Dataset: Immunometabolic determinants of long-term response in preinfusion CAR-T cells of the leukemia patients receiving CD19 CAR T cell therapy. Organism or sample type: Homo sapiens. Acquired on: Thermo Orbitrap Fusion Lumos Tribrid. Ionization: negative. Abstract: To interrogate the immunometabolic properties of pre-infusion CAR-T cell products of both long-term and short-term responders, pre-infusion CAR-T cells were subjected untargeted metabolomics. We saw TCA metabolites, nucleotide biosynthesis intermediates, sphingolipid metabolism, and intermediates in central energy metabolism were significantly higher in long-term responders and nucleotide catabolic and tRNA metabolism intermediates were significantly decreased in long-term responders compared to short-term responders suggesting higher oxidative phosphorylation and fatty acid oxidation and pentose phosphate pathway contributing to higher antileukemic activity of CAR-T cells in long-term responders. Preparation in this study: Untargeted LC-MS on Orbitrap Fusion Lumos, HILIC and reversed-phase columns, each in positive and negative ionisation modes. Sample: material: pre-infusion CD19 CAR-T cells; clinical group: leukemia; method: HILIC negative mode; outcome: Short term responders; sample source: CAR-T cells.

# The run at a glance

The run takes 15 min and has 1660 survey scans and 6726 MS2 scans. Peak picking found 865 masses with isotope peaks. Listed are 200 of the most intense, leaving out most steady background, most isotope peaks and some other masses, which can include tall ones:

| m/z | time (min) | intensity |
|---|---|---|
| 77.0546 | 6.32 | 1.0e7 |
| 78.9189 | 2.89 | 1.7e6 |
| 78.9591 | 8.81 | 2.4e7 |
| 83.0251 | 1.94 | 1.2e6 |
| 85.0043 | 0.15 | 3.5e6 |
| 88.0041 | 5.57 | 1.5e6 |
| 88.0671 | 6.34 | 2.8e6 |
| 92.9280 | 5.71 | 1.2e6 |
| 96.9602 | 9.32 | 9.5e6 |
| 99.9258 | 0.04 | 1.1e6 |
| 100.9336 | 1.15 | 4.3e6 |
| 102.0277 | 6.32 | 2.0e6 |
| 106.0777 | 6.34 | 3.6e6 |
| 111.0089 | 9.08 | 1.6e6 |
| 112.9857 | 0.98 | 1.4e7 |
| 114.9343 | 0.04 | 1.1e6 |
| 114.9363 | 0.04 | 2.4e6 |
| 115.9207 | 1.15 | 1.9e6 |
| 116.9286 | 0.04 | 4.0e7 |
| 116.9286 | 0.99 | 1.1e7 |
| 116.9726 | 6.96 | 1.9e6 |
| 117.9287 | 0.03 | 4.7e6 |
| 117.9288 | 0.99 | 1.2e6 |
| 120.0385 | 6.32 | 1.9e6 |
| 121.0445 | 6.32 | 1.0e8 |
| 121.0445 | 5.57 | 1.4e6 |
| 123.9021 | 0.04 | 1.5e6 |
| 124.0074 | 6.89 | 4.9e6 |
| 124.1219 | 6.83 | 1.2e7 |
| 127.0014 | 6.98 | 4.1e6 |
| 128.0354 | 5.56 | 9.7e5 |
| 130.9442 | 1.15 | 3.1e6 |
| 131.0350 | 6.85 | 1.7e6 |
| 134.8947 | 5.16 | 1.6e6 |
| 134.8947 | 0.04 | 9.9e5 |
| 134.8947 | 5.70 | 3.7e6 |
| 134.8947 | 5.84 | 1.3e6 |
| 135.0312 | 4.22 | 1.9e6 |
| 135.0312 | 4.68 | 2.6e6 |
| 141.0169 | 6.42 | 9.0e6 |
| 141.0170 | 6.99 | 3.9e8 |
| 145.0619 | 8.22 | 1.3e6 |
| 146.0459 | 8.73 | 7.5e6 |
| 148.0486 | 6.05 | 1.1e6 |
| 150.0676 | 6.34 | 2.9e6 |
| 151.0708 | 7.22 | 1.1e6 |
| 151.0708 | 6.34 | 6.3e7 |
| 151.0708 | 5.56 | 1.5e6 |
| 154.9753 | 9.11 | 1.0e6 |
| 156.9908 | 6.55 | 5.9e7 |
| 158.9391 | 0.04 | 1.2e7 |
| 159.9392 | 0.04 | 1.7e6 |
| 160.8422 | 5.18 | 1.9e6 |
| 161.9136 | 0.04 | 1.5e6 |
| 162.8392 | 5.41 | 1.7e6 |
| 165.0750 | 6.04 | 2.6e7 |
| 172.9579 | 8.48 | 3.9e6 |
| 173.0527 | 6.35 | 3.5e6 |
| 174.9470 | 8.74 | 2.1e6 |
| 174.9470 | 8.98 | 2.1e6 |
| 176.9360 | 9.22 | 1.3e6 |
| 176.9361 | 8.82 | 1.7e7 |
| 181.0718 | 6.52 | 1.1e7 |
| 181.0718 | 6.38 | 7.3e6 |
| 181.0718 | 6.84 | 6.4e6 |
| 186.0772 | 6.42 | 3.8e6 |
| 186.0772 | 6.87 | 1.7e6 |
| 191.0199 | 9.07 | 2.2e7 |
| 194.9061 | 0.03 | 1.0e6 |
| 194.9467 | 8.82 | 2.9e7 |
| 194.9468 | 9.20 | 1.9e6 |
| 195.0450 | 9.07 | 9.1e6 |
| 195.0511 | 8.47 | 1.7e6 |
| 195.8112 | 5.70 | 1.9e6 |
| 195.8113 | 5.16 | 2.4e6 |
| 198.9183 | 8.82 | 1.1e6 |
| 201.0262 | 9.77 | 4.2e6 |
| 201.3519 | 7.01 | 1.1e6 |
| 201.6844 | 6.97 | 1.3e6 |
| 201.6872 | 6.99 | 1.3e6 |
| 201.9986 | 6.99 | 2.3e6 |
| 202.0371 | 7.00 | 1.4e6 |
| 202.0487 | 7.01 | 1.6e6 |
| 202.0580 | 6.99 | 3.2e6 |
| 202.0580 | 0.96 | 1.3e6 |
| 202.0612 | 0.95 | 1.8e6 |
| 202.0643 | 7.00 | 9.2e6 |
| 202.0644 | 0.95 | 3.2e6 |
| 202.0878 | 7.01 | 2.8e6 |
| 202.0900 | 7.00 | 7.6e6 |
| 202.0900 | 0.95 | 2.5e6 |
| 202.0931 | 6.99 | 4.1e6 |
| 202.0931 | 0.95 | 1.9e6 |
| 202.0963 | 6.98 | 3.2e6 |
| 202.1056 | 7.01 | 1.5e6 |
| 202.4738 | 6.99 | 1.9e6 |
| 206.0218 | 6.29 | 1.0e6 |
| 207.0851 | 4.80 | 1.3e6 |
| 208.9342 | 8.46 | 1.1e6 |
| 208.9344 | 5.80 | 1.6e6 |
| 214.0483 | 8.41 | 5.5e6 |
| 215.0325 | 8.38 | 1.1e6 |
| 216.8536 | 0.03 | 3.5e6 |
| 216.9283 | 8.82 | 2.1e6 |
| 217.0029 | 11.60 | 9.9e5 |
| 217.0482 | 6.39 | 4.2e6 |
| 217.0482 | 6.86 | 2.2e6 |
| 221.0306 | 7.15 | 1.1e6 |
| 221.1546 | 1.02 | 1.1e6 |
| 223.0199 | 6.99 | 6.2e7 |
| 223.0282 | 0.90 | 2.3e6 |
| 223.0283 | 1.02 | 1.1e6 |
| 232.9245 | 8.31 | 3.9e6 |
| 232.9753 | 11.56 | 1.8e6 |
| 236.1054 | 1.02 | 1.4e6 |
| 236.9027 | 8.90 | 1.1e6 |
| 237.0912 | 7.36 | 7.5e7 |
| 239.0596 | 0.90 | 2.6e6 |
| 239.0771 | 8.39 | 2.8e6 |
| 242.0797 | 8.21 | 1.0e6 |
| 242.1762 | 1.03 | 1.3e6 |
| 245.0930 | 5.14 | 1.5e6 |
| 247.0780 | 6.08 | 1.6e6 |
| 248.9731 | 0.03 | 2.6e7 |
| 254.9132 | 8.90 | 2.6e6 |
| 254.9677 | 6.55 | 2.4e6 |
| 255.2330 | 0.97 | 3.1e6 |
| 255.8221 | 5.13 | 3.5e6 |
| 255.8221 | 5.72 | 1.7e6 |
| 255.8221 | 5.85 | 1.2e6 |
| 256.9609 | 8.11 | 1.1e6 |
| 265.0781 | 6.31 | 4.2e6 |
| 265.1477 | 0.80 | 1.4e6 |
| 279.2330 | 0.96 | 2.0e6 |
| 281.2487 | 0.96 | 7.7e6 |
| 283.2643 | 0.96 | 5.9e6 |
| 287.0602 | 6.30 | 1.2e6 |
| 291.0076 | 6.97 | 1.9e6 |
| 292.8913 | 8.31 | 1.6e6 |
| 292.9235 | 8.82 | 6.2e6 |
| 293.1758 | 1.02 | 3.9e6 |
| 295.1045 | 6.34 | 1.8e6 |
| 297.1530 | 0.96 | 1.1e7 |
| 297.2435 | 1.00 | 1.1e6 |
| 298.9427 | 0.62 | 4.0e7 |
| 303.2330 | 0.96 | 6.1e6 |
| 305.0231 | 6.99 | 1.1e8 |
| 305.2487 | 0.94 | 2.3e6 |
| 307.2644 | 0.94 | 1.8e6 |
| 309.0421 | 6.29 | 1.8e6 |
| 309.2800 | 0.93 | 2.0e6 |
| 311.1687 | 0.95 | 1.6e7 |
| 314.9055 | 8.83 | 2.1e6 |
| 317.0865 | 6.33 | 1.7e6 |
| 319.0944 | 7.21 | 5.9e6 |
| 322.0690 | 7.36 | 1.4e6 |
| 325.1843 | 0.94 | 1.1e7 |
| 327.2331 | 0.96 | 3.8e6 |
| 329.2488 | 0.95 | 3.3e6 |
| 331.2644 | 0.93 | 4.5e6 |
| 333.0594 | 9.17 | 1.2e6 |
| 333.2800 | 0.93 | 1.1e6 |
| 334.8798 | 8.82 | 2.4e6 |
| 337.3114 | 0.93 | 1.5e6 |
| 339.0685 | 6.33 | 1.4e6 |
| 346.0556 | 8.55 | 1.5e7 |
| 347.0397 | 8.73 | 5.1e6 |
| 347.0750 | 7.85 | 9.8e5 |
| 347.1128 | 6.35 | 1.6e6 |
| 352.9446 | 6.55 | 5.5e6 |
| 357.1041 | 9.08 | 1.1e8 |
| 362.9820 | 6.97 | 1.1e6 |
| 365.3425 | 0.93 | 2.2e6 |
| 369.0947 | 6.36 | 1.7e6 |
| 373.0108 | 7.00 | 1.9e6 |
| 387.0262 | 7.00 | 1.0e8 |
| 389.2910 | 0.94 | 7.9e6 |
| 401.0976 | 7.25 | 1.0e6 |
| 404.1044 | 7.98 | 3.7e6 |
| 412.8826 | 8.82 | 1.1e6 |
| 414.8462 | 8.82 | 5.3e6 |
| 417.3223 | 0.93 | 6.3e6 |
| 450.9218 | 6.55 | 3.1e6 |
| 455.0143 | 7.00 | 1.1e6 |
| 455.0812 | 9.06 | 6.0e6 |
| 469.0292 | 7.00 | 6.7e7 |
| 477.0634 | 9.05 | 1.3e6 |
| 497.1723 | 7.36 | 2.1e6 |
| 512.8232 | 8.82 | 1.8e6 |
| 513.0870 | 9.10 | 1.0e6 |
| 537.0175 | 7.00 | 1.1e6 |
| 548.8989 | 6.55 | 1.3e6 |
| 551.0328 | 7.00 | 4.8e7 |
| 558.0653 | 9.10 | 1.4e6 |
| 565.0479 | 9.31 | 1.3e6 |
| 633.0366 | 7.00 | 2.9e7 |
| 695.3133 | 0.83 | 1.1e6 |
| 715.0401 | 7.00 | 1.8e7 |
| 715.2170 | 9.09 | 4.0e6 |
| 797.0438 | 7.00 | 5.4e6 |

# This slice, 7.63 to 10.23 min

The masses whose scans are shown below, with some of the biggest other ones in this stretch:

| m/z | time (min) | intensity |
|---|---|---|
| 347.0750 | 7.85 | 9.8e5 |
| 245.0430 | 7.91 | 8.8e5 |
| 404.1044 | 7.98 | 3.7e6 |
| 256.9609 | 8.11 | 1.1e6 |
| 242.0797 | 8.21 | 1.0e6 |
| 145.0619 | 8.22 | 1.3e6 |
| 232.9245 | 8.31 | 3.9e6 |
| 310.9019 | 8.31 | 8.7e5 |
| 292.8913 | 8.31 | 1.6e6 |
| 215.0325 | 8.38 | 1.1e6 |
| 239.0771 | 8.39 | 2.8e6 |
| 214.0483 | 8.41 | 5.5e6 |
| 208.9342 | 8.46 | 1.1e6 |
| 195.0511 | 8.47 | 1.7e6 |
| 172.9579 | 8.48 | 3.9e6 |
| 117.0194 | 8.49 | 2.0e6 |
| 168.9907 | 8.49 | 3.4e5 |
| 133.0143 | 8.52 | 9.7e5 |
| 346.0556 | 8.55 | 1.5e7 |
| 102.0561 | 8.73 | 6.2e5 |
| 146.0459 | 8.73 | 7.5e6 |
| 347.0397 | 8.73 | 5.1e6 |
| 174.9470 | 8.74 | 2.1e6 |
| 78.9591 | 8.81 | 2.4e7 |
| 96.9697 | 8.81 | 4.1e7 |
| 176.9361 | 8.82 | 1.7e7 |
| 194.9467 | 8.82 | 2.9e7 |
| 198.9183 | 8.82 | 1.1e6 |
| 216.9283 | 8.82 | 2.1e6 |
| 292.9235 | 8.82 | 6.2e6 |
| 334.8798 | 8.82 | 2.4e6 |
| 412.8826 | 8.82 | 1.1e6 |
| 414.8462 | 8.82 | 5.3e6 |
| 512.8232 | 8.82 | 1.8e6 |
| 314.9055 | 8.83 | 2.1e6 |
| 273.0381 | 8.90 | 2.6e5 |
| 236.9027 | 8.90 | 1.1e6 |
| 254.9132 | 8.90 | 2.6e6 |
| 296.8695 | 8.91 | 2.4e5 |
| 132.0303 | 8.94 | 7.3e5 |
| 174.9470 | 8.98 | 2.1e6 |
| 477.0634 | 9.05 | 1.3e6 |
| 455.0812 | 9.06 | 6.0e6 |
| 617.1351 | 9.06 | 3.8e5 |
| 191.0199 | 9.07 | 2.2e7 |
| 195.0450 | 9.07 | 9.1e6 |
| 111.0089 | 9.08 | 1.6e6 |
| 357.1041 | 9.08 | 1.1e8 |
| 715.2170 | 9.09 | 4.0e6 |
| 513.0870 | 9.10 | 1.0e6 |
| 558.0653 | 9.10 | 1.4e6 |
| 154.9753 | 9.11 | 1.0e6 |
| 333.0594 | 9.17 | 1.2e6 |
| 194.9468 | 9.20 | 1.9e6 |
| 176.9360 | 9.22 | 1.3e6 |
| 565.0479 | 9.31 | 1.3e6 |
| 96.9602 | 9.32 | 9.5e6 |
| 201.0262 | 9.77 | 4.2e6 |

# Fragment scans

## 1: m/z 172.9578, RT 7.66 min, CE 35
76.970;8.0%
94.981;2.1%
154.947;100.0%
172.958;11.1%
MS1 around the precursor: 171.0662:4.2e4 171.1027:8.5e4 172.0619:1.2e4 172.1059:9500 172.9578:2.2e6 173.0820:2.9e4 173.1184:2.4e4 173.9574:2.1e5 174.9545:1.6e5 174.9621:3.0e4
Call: Reads as inorganic or metal-containing ion.

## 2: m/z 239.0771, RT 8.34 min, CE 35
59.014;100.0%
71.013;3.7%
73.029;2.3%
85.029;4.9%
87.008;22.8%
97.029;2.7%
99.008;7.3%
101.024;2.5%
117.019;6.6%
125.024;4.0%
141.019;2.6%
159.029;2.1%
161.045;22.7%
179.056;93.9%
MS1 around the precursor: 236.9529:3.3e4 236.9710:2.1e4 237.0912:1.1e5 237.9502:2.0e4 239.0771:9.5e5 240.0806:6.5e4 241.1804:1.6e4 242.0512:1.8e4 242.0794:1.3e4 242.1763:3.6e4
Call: The ion is C8H15O8-.
Peak assignments:
- 59.014 C2H3O2-
- 85.029 C4H5O2-
- 87.008 C3H3O3-
- 99.008 C4H3O3-
- 117.019 C4H5O4-
- 125.024 C6H5O3-
- 161.045 C6H9O5- (loss of C2H6O3)
- 179.056 C6H11O6- (loss of C2H4O2)

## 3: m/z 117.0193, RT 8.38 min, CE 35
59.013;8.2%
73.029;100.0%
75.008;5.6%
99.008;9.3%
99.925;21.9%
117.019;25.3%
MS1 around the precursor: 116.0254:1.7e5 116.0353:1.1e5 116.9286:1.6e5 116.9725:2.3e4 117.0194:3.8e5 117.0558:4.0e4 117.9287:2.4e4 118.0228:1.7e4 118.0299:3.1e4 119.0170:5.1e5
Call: The ion is C4H5O4-.
Peak assignments:
- 59.013 C2H3O2- (loss of C2H2O2)
- 73.029 C3H5O2- (loss of CO2)
- 75.008 C2H3O3- (loss of C2H2O)
- 99.008 C4H3O3- (loss of H2O)
- 117.019 precursor

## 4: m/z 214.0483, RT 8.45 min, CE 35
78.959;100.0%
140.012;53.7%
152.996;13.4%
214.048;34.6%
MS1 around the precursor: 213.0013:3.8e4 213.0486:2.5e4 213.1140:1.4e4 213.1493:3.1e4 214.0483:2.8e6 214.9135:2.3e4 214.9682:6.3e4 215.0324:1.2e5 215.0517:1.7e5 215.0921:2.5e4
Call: The ion is C5H13NO6P-.
Peak assignments:
- 78.959 O3P-
- 140.012 C2H7NO4P- (loss of C3H6O2)
- 152.996 C3H6O5P- (loss of C2H7NO)
- 214.048 precursor

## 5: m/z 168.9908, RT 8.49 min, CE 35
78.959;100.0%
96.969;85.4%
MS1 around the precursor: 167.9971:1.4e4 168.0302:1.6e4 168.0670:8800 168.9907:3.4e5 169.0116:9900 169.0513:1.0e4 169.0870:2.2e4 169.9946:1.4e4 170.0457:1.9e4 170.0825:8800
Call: [M-H]- of C3H7O6P, probably Glyceraldehyde 3-phosphate, O=CC(O)COP(=O)(O)O.
Possible structures for C3H7O6P [M-H]- (probability):
- Glyceraldehyde 3-phosphate, O=CC(O)COP(=O)(O)O 74%
- not listed 26%
Peak assignments:
- 78.959 O3P- metaphosphate
- 96.969 H2O4P- dihydrogen phosphate

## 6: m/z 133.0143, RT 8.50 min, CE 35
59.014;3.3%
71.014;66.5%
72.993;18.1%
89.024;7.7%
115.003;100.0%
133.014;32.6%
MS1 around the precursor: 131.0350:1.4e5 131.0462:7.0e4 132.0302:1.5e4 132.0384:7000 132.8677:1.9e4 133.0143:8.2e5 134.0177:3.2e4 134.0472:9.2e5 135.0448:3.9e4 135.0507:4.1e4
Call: The ion is C4H5O5-. May be an in-source fragment.
Peak assignments:
- 71.014 C3H3O2- (loss of CH2O3)
- 72.993 C2HO3- (loss of C2H4O2)
- 89.024 C3H5O3- (loss of CO2)
- 115.003 C4H3O4- (loss of H2O)
- 133.014 precursor

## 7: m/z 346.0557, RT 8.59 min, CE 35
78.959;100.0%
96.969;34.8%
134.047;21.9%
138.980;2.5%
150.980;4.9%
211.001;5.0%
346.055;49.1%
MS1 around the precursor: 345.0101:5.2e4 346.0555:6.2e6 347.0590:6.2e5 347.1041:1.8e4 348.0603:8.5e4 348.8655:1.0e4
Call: Level 2: adenosine 5'-monophosphate | C10H14N5O7P | [M-H]- | Nc1ncnc2c1ncn2C1OC(COP(=O)(O)O)C(O)C1O Ambiguous: 3'-AMP (Nc1ncnc2c1ncn2C1OC(CO)C(OP(=O)(O)O)C1O) fits too.
Peak assignments:
- 78.959 O3P-
- 96.969 H2O4P-
- 134.047 C5H4N5-
- 138.980 C2H4O5P-
- 211.001 C5H8O7P-
- 346.055 precursor

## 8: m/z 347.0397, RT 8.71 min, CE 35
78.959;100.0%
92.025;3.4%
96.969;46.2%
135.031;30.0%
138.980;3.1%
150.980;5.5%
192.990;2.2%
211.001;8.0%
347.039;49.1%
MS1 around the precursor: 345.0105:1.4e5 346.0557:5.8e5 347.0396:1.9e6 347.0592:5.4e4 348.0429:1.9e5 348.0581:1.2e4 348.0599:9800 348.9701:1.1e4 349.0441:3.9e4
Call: Level 2: Inosine-5'-monophosphate | C10H13N4O8P | [M-H]- | O=c1[nH]cnc2c1ncn2C1OC(COP(=O)(O)O)C(O)C1O.
Peak assignments:
- 78.959 O3P- metaphosphate
- 92.025 C4H2N3-
- 96.969 H2O4P- dihydrogen phosphate
- 135.031 C5H3N4O- from *n1cnc2c(=O)[nH]cnc21
- 138.980 C2H4O5P-
- 150.980 C3H4O5P-
- 192.990 C5H6O6P-
- 211.001 C5H8O7P- from *C1OC(COP(=O)(O)O)C(O)C1O
- 347.039 precursor

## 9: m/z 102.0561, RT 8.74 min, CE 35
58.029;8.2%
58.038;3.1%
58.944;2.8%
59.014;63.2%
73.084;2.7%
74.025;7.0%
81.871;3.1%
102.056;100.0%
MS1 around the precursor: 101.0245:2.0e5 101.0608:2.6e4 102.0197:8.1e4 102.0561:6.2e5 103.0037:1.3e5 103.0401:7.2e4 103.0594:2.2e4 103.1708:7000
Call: The ion is C4H8NO2-. Class: Carboxylic acids and derivatives. May be an in-source fragment.
Peak assignments:
- 58.029 C2H4NO- (loss of C2H4O)
- 59.014 C2H3O2- (loss of C2H5N)
- 74.025 C2H4NO2- (loss of C2H4)
- 102.056 precursor

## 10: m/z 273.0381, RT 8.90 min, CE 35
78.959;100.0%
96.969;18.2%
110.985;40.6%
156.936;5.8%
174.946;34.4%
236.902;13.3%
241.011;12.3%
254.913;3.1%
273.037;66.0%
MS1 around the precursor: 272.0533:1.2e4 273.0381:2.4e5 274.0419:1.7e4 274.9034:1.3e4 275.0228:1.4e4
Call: Likely formula C7H15O9P ([M-H]-, ion C7H14O9P-).
Possible structures for C7H15O9P [M-H]- (probability):
- COP(=O)(O)OC1C(O)C(O)C(O)C(O)C1O 48%
- COP(=O)(O)OC1OC(CO)C(O)C(O)C1O 13%
- COP(=O)(O)OCC1OC(O)C(O)C(O)C1O 6%
- COC1C(O)C(O)C(O)C(O)C1OP(=O)(O)O 5%
- not listed 28%
Peak assignments:
- 78.959 O3P-
- 96.969 H2O4P-
- 110.985 CH4O4P-
- 241.011 C6H10O8P- (loss of CH4O)
- 273.037 precursor

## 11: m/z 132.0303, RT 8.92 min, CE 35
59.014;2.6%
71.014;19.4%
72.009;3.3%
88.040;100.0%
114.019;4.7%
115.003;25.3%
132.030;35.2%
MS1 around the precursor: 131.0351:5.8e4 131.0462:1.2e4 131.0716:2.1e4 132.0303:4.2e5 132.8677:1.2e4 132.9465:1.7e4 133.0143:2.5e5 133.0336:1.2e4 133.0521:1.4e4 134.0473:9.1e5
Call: Aspartic acid, NC(CC(=O)O)C(=O)O; C4H7NO4, [M-H]-. No standard was run.
Possible structures for C4H7NO4 [M-H]- (probability):
- Aspartic acid, NC(CC(=O)O)C(=O)O 97%
- not listed 3%
Peak assignments:
- 71.014 C3H3O2- (loss of CH3NO2)
- 88.040 C3H6NO2- (loss of CO2)
- 114.019 C4H4NO3- (loss of H2O)
- 115.003 C4H3O4- (loss of NH3)
- 132.030 precursor

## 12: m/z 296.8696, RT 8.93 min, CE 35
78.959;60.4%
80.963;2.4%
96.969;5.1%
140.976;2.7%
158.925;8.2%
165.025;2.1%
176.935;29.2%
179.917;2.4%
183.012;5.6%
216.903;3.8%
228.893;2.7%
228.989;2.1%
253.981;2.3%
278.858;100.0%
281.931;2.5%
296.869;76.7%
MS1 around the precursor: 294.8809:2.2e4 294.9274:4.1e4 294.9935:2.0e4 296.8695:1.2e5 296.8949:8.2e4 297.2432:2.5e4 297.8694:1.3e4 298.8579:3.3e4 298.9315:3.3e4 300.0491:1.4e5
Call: Reads as inorganic or metal-containing ion.

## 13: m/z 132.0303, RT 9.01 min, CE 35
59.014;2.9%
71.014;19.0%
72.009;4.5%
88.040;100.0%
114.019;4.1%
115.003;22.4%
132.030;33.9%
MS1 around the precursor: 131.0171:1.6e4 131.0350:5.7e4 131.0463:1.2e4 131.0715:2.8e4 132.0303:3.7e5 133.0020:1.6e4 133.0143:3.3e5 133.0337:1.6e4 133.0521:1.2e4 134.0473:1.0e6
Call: Aspartic acid, NC(CC(=O)O)C(=O)O; C4H7NO4, [M-H]-. No standard was run.
Possible structures for C4H7NO4 [M-H]- (probability):
- Aspartic acid, NC(CC(=O)O)C(=O)O 97%
- not listed 3%
Peak assignments:
- 71.014 C3H3O2- (loss of CH3NO2)
- 72.009 C2H2NO2- (loss of C2H4O2)
- 88.040 C3H6NO2- (loss of CO2)
- 114.019 C4H4NO3- (loss of H2O)
- 115.003 C4H3O4- (loss of NH3)
- 132.030 precursor

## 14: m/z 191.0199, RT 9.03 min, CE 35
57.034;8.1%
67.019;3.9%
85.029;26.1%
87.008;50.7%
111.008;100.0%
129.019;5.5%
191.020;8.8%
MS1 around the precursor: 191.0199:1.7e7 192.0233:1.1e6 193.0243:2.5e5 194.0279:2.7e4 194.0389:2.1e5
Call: C6H8O7, seen as [M-H]-. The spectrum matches Citric acid, O=C(O)CC(O)(CC(=O)O)C(=O)O (MSI level 2).
Peak assignments:
- 57.034 C3H5O-
- 67.019 C4H3O-
- 85.029 C4H5O2-
- 87.008 C3H3O3-
- 111.008 C5H3O3- (loss of CH4O4)
- 129.019 C5H5O4- (loss of CH2O3)
- 191.020 precursor

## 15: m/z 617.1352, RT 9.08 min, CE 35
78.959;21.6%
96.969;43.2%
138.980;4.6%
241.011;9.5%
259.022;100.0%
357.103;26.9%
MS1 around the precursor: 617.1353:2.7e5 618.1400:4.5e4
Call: Ranked ion formulas (unconfirmed): C19H30N4O17P-, score 0.49; C18H34O21P-, score 0.39. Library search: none.

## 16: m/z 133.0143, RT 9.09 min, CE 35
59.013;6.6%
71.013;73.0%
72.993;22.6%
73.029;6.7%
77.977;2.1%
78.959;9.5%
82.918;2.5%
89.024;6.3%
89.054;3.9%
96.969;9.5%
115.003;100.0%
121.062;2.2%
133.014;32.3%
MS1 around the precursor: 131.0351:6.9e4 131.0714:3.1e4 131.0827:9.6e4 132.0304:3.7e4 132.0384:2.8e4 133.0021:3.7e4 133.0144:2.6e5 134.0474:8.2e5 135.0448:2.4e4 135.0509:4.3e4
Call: The ion is C4H5O5-. May be an in-source fragment.
Peak assignments:
- 59.013 C2H3O2- (loss of C2H2O3)
- 71.013 C3H3O2- (loss of CH2O3)
- 72.993 C2HO3- (loss of C2H4O2)
- 89.024 C3H5O3- (loss of CO2)
- 115.003 C4H3O4- (loss of H2O)
- 133.014 precursor

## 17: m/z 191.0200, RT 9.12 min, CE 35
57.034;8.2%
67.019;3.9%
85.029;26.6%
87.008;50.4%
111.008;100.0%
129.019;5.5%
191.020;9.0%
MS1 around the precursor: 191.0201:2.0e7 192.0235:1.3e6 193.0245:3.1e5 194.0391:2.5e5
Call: Putatively Citric acid (C6H8O7, [M-H]-): O=C(O)CC(O)(CC(=O)O)C(=O)O.
Peak assignments:
- 57.034 C3H5O-
- 67.019 C4H3O-
- 85.029 C4H5O2-
- 87.008 C3H3O3-
- 111.008 C5H3O3- (loss of CH4O4)
- 129.019 C5H5O4- (loss of CH2O3)
- 191.020 precursor

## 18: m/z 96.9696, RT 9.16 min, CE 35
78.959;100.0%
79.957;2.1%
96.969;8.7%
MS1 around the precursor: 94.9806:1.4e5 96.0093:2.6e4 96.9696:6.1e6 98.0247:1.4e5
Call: The ion is H2O4P-. May be an in-source fragment.
Peak assignments:
- 78.959 O3P- (loss of H2O)
- 96.969 precursor

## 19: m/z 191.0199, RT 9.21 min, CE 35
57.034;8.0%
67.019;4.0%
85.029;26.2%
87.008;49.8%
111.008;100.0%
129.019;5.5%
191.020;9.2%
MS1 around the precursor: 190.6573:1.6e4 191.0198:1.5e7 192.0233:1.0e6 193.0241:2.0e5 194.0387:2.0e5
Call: Citric acid, C6H8O7, [M-H]-, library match (level 2). SMILES O=C(O)CC(O)(CC(=O)O)C(=O)O.
Peak assignments:
- 57.034 C3H5O-
- 67.019 C4H3O-
- 85.029 C4H5O2-
- 87.008 C3H3O3-
- 111.008 C5H3O3- (loss of CH4O4)
- 129.019 C5H5O4- (loss of CH2O3)
- 191.020 precursor

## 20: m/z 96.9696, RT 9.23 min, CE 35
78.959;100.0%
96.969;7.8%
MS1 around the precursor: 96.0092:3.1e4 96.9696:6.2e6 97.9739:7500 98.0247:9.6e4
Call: The ion is H2O4P-. May be an in-source fragment.
Peak assignments:
- 78.959 O3P- (loss of H2O)
- 96.969 precursor

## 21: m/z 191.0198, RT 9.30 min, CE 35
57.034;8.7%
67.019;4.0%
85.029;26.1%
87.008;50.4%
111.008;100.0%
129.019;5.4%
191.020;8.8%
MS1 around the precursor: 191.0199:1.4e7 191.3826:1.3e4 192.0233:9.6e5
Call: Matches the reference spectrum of Citric acid. Formula C6H8O7, ion [M-H]-, structure C(O)(CC(=O)O)(CC(=O)O)C(=O)O.
Peak assignments:
- 57.034 C3H5O-
- 67.019 C4H3O-
- 85.029 C4H5O2-
- 87.008 C3H3O3-
- 111.008 C5H3O3- (loss of CH4O4)
- 129.019 C5H5O4- (loss of CH2O3)
- 191.020 precursor

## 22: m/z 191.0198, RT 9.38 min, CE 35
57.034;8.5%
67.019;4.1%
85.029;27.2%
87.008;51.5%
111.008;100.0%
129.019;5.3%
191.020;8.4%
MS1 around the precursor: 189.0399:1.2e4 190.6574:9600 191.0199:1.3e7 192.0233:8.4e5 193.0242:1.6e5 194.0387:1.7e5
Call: [M-H]- of Citric acid (C6H8O7); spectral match. O=C(O)CC(O)(CC(=O)O)C(=O)O.
Peak assignments:
- 57.034 C3H5O-
- 67.019 C4H3O-
- 85.029 C4H5O2-
- 87.008 C3H3O3-
- 111.008 C5H3O3- (loss of CH4O4)
- 129.019 C5H5O4- (loss of CH2O3)
- 191.020 precursor

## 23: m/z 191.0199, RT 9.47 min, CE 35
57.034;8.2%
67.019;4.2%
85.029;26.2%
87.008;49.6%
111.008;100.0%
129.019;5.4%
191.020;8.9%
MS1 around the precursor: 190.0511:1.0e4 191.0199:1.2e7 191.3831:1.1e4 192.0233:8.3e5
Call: [M-H]- of Citric acid (C6H8O7); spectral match. O=C(O)CC(O)(CC(=O)O)C(=O)O.
Peak assignments:
- 57.034 C3H5O-
- 67.019 C4H3O-
- 85.029 C4H5O2-
- 87.008 C3H3O3-
- 111.008 C5H3O3- (loss of CH4O4)
- 129.019 C5H5O4- (loss of CH2O3)
- 191.020 precursor

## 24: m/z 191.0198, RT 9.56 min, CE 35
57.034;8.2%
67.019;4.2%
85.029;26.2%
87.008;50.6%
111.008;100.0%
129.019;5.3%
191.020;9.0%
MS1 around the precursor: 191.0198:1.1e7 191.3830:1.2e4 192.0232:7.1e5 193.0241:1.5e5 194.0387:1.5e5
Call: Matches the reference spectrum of Citric acid. Formula C6H8O7, ion [M-H]-, structure O=C(O)CC(O)(CC(=O)O)C(=O)O.
Peak assignments:
- 57.034 C3H5O-
- 67.019 C4H3O-
- 85.029 C4H5O2-
- 87.008 C3H3O3-
- 111.008 C5H3O3- (loss of CH4O4)
- 129.019 C5H5O4- (loss of CH2O3)
- 191.020 precursor

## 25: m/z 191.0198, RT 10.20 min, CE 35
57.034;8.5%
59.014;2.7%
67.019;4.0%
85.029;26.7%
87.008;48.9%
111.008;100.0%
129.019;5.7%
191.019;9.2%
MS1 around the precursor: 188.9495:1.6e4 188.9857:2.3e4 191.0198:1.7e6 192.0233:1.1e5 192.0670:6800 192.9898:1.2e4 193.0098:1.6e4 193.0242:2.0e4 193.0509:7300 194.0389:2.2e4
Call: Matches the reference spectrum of Citric acid. Formula C6H8O7, ion [M-H]-, structure O=C(O)CC(O)(CC(=O)O)C(=O)O.
Peak assignments:
- 57.034 C3H5O-
- 59.014 C2H3O2- acetate or sugar cross-ring ion
- 67.019 C4H3O-
- 85.029 C4H5O2-
- 87.008 C3H3O3-
- 111.008 C5H3O3- (loss of CH4O4)
- 129.019 C5H5O4- (loss of CH2O3)
- 191.019 precursor

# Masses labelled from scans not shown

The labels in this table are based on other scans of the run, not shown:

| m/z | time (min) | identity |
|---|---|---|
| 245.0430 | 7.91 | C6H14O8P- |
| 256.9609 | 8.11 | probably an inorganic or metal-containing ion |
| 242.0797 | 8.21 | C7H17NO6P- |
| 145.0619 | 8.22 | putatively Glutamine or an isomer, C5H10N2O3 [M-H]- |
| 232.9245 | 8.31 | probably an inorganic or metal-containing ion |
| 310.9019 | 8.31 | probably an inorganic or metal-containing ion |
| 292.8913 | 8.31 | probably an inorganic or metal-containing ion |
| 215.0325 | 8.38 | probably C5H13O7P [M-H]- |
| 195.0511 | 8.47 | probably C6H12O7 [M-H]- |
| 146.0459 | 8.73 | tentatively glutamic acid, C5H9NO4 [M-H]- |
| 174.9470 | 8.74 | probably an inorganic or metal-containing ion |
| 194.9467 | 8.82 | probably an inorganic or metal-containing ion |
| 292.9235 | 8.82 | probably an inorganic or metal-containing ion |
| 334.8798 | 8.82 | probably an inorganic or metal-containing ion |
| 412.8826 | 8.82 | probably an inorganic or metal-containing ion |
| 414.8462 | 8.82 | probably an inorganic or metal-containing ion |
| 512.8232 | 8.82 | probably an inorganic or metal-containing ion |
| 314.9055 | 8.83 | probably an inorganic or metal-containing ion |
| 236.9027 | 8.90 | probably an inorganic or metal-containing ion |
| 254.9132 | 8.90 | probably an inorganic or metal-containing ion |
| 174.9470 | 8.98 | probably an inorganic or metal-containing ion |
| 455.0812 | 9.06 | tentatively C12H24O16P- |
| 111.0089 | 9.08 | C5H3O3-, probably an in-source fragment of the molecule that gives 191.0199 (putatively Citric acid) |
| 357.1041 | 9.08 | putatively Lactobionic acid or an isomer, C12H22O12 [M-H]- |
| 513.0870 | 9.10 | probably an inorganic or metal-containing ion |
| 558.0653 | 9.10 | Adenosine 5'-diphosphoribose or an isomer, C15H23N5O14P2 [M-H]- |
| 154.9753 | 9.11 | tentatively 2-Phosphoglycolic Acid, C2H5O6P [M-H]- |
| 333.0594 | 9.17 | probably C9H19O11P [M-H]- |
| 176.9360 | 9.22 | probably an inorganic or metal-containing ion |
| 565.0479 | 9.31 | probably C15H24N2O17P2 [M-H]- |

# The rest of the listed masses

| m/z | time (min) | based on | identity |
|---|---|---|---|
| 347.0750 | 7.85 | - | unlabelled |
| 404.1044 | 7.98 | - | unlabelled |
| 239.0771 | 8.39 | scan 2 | C8H15O8- |
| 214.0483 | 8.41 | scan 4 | C5H13NO6P- |
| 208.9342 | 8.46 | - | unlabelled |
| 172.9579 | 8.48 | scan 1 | probably an inorganic or metal-containing ion |
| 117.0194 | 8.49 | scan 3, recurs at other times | C4H5O4- (perhaps background, or a peak's tail) |
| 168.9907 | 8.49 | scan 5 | likely Glyceraldehyde 3-phosphate, C3H7O6P [M-H]- |
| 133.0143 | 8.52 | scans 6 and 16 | C4H5O5- |
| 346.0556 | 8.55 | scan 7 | putatively adenosine 5'-monophosphate or an isomer, C10H14N5O7P [M-H]- |
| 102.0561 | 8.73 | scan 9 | C4H8NO2- |
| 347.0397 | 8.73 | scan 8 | putatively Inosine-5'-monophosphate, C10H13N4O8P [M-H]- |
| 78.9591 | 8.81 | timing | probably an in-source fragment of the molecule that gives 96.9697 (H2O4P-) |
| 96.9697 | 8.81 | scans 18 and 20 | probably H2O4P- |
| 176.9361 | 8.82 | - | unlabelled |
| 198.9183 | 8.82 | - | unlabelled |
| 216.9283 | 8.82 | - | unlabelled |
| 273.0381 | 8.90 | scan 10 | probably C7H15O9P [M-H]- |
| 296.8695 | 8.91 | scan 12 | probably an inorganic or metal-containing ion |
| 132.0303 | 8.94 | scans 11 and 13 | Aspartic acid, C4H7NO4 [M-H]- |
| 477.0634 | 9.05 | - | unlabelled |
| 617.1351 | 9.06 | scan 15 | unlabelled |
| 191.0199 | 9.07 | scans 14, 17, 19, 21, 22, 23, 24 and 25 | putatively Citric acid, C6H8O7 [M-H]- |
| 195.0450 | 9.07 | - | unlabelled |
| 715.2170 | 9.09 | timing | probably [2M-H]- of the molecule that gives 357.1041 (putatively Lactobionic acid or an isomer) |
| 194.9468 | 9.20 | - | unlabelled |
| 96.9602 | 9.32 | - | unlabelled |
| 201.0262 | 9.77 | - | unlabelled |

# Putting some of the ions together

- At 9.07 min, 2 masses probably come from one molecule, putatively Citric acid (C6H8O7): 191.0199 [M-H]- and 111.0089 fragment.
- At 9.08 min, 2 masses probably come from one molecule, putatively Lactobionic acid or an isomer (C12H22O12): 357.1041 [M-H]- and 715.2170 [2M-H]-.